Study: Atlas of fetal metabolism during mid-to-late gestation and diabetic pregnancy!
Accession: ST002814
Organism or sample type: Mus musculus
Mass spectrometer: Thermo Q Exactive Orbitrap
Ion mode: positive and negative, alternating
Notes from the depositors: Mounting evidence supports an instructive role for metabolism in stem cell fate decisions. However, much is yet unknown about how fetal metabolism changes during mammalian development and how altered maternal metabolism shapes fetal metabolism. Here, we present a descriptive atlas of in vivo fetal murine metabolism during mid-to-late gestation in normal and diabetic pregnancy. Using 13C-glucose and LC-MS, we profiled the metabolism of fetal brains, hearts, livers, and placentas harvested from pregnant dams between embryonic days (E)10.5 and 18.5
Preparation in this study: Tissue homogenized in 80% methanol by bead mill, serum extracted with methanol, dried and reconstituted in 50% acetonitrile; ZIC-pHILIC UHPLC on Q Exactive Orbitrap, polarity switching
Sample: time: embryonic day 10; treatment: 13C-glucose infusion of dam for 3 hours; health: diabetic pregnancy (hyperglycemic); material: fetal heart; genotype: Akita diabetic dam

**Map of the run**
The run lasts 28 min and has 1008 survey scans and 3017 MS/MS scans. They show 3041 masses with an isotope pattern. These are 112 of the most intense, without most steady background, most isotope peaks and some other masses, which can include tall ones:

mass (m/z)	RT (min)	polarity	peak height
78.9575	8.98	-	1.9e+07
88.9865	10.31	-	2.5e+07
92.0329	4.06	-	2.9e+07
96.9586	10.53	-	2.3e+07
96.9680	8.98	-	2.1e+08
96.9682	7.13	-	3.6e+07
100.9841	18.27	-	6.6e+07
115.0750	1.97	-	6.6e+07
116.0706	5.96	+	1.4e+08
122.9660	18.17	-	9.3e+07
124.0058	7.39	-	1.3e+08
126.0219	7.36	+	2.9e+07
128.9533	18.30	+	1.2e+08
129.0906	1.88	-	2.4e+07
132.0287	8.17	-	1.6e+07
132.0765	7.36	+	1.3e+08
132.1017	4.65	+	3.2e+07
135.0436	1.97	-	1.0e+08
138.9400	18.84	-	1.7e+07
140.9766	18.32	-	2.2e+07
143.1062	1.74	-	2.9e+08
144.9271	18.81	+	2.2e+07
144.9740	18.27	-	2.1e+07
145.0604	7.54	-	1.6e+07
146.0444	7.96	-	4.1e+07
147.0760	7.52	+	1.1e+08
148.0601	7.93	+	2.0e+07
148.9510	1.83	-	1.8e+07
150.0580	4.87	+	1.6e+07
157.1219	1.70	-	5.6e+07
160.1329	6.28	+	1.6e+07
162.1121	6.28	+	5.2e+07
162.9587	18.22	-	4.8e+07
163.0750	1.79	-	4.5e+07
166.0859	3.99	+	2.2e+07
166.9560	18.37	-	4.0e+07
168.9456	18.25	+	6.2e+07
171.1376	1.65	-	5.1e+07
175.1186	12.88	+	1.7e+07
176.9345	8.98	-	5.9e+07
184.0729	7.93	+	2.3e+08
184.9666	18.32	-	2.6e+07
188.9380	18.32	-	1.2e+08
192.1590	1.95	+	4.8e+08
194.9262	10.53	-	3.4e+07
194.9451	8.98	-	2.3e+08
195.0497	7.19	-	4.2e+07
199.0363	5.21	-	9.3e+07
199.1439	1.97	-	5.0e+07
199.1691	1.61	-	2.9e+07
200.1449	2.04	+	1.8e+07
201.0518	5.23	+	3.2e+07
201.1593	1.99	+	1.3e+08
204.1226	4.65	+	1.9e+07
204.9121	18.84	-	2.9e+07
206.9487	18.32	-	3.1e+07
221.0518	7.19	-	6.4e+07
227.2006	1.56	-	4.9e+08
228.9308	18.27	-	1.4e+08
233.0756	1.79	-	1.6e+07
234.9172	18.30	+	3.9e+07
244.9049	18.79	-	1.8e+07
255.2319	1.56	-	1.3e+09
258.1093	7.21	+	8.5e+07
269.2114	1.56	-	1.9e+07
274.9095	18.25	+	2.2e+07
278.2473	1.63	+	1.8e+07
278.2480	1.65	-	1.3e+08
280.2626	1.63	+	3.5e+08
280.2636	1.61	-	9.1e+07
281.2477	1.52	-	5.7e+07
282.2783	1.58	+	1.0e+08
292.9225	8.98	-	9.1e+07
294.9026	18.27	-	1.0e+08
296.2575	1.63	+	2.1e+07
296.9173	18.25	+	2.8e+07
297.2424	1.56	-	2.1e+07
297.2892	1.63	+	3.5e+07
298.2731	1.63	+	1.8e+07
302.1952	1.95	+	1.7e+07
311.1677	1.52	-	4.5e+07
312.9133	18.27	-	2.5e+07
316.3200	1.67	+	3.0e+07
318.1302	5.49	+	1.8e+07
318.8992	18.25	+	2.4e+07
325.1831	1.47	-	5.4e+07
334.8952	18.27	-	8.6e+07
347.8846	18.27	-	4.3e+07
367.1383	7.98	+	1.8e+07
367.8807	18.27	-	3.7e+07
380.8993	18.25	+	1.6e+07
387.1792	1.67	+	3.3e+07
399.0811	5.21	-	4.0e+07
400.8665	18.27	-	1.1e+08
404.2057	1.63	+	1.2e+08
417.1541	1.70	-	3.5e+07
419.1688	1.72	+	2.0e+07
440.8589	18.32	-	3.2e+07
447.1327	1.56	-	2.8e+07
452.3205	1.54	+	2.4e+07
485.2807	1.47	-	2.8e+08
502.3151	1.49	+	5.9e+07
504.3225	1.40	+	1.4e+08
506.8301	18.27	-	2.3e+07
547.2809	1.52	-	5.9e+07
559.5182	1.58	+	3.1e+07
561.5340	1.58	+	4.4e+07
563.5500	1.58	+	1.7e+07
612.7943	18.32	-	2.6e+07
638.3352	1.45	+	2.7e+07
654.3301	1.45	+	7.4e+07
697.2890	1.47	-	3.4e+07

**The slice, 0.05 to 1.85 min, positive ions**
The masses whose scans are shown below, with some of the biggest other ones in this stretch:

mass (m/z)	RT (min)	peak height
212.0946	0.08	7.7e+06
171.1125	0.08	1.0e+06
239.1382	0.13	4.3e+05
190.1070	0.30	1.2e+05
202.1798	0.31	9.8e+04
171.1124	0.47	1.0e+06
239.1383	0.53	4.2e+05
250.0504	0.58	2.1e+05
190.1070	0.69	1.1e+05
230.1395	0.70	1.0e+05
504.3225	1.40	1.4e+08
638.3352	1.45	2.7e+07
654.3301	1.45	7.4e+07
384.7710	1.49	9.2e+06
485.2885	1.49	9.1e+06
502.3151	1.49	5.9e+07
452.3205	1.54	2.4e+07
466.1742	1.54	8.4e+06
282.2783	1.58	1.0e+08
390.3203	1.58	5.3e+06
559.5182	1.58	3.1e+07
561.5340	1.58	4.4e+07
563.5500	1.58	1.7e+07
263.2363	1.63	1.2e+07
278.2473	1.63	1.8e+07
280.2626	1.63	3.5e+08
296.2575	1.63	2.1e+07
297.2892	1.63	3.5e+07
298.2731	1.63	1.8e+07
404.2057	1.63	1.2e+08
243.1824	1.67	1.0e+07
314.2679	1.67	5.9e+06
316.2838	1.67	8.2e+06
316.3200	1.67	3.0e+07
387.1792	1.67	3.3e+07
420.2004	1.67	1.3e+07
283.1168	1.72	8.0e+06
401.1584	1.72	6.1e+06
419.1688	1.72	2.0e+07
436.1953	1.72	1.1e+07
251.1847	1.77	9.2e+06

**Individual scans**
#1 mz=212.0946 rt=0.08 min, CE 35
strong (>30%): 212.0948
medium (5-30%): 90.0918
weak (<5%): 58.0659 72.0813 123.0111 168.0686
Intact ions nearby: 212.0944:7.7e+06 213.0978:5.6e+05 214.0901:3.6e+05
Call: Composition C7H18NO4S+; not identified further.
Assigned peaks:
212.0948: C7H18NO4S+ (precursor)
168.0686: C5H14NO3S+ (C2H4O lost)
123.0111: C3H7O3S+ (C4H11NO lost)
90.0918: C4H12NO+ (C3H6O3S lost)
72.0813: C4H10N+ (C3H8O4S lost)
58.0659: C3H8N+ (C4H10O4S lost)

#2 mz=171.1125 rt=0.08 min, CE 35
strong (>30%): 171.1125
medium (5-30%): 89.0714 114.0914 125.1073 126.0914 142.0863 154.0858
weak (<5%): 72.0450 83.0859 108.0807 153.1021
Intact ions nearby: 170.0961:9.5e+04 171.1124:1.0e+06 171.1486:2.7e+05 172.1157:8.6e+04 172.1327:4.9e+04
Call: Composition C8H15N2O2+; not identified further.
Candidates for C8H14N2O2 [M+H]+, with the chance of each:
1,5-diazecane-2,6-dione, O=C1CCCCNC(=O)CCN1, p=0.10
none of these, p=0.90
Assigned peaks:
171.1125: C8H15N2O2+ (precursor)
154.0858: C8H12NO2+ (NH3 lost)
153.1021: C8H13N2O+ (H2O lost)
142.0863: C7H12NO2+ (CH3N lost)
126.0914: C7H12NO+ (CH3NO lost)
125.1073: C7H13N2+ (CH2O2 lost)
114.0914: C6H12NO+ (C2H3NO lost)
108.0807: C7H10N+ (CH5NO2 lost)
89.0714: C3H9N2O+ (C5H6O lost)
83.0859: C6H11+ (C2H4N2O2 lost)
72.0450: C3H6NO+ (C5H9NO lost)

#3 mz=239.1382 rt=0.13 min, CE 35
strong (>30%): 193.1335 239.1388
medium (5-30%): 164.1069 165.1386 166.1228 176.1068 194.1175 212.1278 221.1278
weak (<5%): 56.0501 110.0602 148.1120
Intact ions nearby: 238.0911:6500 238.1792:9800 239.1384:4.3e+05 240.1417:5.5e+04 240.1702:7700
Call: Composition C12H19N2O3+; not identified further.
Candidates for C12H18N2O3 [M+H]+, with the chance of each:
O=C(O)C1C2CNCC(C2)C2CCCC(=O)N21, p=0.04
2-amino-6-(2-formyl-5-methylpyrrol-1-yl)hexanoic acid, Cc1ccc(C=O)n1CCCCC(N)C(=O)O (in silico), p=0.04
O=C(O)C1CC2(CN1)CC1(CCCC1)NC2=O, p=0.03
none of these, p=0.89
Assigned peaks:
239.1388: C12H19N2O3+ (precursor)
221.1278: C12H17N2O2+ (H2O lost)
212.1278: C11H18NO3+ (HCN lost)
194.1175: C11H16NO2+ (CH3NO lost)
193.1335: C11H17N2O+ (CH2O2 lost)
176.1068: C11H14NO+ (CH5NO2 lost)
166.1228: C10H16NO+ (C2H3NO2 lost)
165.1386: C10H17N2+ (C2H2O3 lost)
164.1069: C10H14NO+ (C2H5NO2 lost)
56.0501: C3H6N+ (C9H13NO3 lost)

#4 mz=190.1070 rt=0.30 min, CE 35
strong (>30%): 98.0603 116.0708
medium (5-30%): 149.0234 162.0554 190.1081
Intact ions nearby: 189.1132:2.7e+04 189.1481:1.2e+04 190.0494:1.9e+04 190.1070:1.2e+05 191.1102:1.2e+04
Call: Composition C8H16NO4+; not identified further.
Assigned peaks:
190.1081: C8H16NO4+ (precursor)
116.0708: C5H10NO2+ (C3H6O2 lost)
98.0603: C5H8NO+ (C3H8O3 lost)

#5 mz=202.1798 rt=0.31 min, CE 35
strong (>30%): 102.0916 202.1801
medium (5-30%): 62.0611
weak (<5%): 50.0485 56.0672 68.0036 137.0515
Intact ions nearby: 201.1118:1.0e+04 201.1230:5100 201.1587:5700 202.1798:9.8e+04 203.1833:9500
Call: Composition C11H24NO2+; not identified further.
Assigned peaks:
202.1801: C11H24NO2+ (precursor)
102.0916: C5H12NO+ (C6H12O lost)
62.0611: C2H8NO+ (C9H16O lost)

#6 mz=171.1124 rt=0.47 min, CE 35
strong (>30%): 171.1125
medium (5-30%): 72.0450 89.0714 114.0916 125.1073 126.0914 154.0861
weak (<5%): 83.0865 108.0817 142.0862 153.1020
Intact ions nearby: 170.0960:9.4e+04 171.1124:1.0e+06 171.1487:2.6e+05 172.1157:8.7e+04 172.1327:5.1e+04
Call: Composition C8H15N2O2+; not identified further.
Candidates for C8H14N2O2 [M+H]+, with the chance of each:
1,5-diazecane-2,6-dione, O=C1CCCCNC(=O)CCN1, p=0.10
none of these, p=0.90
Assigned peaks:
171.1125: C8H15N2O2+ (precursor)
154.0861: C8H12NO2+ (NH3 lost)
153.1020: C8H13N2O+ (H2O lost)
142.0862: C7H12NO2+ (CH3N lost)
126.0914: C7H12NO+ (CH3NO lost)
125.1073: C7H13N2+ (CH2O2 lost)
114.0916: C6H12NO+ (C2H3NO lost)
108.0817: C7H10N+ (CH5NO2 lost)
89.0714: C3H9N2O+ (C5H6O lost)
83.0865: C6H11+ (C2H4N2O2 lost)
72.0450: C3H6NO+ (C5H9NO lost)

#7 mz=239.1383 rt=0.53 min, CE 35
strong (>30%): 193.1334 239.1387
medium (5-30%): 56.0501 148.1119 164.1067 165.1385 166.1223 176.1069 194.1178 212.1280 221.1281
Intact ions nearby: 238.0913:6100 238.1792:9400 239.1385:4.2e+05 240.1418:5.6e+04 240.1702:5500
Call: Composition C12H19N2O3+; not identified further.
Candidates for C12H18N2O3 [M+H]+, with the chance of each:
O=C(O)C1C2CNCC(C2)C2CCCC(=O)N21, p=0.04
2-amino-6-(2-formyl-5-methylpyrrol-1-yl)hexanoic acid, Cc1ccc(C=O)n1CCCCC(N)C(=O)O (in silico), p=0.04
O=C(O)C1CC2(CN1)CC1(CCCC1)NC2=O, p=0.03
none of these, p=0.89
Assigned peaks:
239.1387: C12H19N2O3+ (precursor)
221.1281: C12H17N2O2+ (H2O lost)
212.1280: C11H18NO3+ (HCN lost)
194.1178: C11H16NO2+ (CH3NO lost)
193.1334: C11H17N2O+ (CH2O2 lost)
176.1069: C11H14NO+ (CH5NO2 lost)
166.1223: C10H16NO+ (C2H3NO2 lost)
165.1385: C10H17N2+ (C2H2O3 lost)
164.1067: C10H14NO+ (C2H5NO2 lost)
148.1119: C10H14N+ (C2H5NO3 lost)
56.0501: C3H6N+ (C9H13NO3 lost)

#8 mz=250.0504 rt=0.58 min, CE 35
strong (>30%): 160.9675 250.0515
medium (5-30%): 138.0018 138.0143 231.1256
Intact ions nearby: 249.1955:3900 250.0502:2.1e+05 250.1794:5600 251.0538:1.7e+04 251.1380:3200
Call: Composition C7H17KNO4S+; not identified further. This ion alone may not settle the call.
Assigned peaks:
250.0515: C7H17KNO4S+ (precursor)
160.9675: C3H6KO3S+ (C4H11NO lost)

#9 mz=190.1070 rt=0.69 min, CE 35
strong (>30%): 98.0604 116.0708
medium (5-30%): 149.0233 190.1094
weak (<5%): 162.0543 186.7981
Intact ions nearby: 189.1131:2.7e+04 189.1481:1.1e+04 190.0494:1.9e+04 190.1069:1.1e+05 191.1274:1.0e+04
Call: Composition C8H16NO4+; not identified further. Likely class: Carboxylic acids and derivatives.
Assigned peaks:
190.1094: C8H16NO4+ (precursor)
116.0708: C5H10NO2+ (C3H6O2 lost)
98.0604: C5H8NO+ (C3H8O3 lost)

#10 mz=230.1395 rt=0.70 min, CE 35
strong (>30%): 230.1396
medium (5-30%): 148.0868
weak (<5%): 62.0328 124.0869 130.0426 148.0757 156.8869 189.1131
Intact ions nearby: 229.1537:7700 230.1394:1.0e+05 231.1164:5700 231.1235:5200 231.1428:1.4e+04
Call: Composition C12H16N5+; not identified further.
Assigned peaks:
230.1396: C12H16N5+ (precursor)
189.1131: C10H13N4+ (C2H3N lost)
148.0868: C8H10N3+ (C4H6N2 lost)
124.0869: C6H10N3+ (C6H6N2 lost)

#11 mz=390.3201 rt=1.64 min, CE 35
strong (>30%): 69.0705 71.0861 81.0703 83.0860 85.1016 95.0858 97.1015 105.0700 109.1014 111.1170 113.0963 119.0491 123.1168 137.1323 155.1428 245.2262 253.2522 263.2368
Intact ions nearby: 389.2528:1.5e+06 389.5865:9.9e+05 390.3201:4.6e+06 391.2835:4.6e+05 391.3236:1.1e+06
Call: Composition C21H44NO5+; not identified further.
Assigned peaks:
263.2368: C18H31O+
253.2522: C17H33O+ (C4H11NO4 lost)
245.2262: C18H29+
155.1428: C10H19O+
137.1323: C10H17+
123.1168: C9H15+
119.0491: C8H7O+
113.0963: C7H13O+
111.1170: C8H15+
109.1014: C8H13+
105.0700: C8H9+
97.1015: C7H13+
95.0858: C7H11+
85.1016: C6H13+
83.0860: C6H11+
81.0703: C6H9+
71.0861: C5H11+
69.0705: C5H9+

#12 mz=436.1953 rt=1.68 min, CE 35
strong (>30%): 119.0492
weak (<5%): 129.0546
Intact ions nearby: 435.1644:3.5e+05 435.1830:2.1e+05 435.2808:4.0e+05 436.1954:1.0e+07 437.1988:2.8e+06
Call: C22H30NO8+; most likely C22H26O8 as [M+NH4]+. No structure assigned.
Assigned peaks:
119.0492: C8H7O+

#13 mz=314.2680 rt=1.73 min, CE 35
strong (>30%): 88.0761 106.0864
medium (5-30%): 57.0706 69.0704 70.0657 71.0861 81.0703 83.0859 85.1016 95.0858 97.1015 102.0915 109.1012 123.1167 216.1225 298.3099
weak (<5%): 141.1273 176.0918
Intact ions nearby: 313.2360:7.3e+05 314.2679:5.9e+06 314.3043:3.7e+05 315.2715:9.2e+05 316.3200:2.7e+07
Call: Composition C18H36NO3+; not identified further.
Assigned peaks:
141.1273: C9H17O+ (C9H19NO2 lost)
123.1167: C9H15+ (C9H21NO3 lost)
109.1012: C8H13+
97.1015: C7H13+
95.0858: C7H11+
85.1016: C6H13+
83.0859: C6H11+
81.0703: C6H9+
71.0861: C5H11+
69.0704: C5H9+
57.0706: C4H9+

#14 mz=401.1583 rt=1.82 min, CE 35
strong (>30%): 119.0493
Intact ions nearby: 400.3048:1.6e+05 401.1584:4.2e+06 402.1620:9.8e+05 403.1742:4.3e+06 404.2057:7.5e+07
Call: C22H25O7+; most likely C22H24O7 as [M+H]+. No structure assigned. Likely class: Benzene and substituted derivatives.
Assigned peaks:
119.0493: C8H7O+

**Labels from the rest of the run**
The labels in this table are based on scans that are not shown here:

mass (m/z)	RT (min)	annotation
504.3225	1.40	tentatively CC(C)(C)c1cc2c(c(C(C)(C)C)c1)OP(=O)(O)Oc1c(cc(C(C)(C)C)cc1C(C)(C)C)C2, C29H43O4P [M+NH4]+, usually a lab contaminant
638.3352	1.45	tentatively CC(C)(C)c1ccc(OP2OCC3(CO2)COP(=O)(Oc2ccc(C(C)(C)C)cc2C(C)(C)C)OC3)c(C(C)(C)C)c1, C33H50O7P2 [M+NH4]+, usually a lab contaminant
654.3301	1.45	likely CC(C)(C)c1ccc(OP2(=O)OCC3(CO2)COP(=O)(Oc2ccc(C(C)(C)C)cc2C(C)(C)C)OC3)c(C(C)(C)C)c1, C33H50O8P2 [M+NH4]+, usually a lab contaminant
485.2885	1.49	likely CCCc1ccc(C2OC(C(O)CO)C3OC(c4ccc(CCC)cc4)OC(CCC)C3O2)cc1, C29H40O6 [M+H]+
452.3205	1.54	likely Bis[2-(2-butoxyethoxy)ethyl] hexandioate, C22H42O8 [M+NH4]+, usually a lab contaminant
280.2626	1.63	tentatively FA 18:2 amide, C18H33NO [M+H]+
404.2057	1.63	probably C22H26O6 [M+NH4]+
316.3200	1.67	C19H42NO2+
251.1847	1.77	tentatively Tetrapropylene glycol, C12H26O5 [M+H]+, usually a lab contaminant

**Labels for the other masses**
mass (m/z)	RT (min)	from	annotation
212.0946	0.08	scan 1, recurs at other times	C7H18NO4S+ (perhaps background, or a peak's tail)
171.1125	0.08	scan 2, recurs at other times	C8H15N2O2+ (perhaps background, or a peak's tail)
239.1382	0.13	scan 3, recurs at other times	C12H19N2O3+ (perhaps background, or a peak's tail)
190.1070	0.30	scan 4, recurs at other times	C8H16NO4+ (perhaps background, or a peak's tail)
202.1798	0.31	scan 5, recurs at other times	C11H24NO2+ (perhaps background, or a peak's tail)
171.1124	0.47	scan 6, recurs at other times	C8H15N2O2+ (perhaps background, or a peak's tail)
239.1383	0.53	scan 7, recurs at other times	C12H19N2O3+ (perhaps background, or a peak's tail)
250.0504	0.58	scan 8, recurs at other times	probably C7H17KNO4S+ (perhaps background, or a peak's tail)
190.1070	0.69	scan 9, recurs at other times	C8H16NO4+ (perhaps background, or a peak's tail)
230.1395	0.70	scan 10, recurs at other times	C12H16N5+ (perhaps background, or a peak's tail)
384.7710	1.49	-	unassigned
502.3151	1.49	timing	probably [M+NH4]+ of the molecule that gives 485.2885 (C29H40O6)
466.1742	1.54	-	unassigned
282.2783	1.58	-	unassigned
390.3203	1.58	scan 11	C21H44NO5+
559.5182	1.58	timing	probably [2M+H]+ of the molecule that gives 280.2626 (tentatively FA 18:2 amide)
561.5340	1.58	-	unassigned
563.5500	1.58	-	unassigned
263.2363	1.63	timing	probably [M+H-NH3]+ of the molecule that gives 280.2626 (tentatively FA 18:2 amide)
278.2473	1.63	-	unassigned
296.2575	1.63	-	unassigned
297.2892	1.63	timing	probably [M+NH4]+ of the molecule that gives 280.2626 (tentatively FA 18:2 amide)
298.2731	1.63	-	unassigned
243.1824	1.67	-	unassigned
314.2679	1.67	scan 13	C18H36NO3+
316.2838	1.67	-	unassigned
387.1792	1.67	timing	probably [M+H]+ of the molecule that gives 404.2057 (C22H26O6)
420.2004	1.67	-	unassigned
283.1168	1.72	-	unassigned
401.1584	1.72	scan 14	probably C22H24O7 [M+H]+
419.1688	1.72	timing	probably [M+H]+ of the molecule that gives 436.1953 (C22H26O8)
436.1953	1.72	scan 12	probably C22H26O8 [M+NH4]+

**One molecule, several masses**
- At 1.49 min, 2 masses probably come from one molecule, likely CCCc1ccc(C2OC(C(O)CO)C3OC(c4ccc(CCC)cc4)OC(CCC)C3O2)cc1 (C29H40O6): 485.2885 [M+H]+ and 502.3151 [M+NH4]+.
- At 1.63 min, 4 masses probably come from one molecule, tentatively FA 18:2 amide (C18H33NO): 280.2626 [M+H]+, 297.2892 [M+NH4]+, 559.5182 [2M+H]+ and 263.2363 [M+H-NH3]+.
- At 1.63 min, 2 masses probably come from one molecule, C22H26O6: 404.2057 [M+NH4]+ and 387.1792 [M+H]+.
- At 1.72 min, 2 masses probably come from one molecule, C22H26O8: 436.1953 [M+NH4]+ and 419.1688 [M+H]+.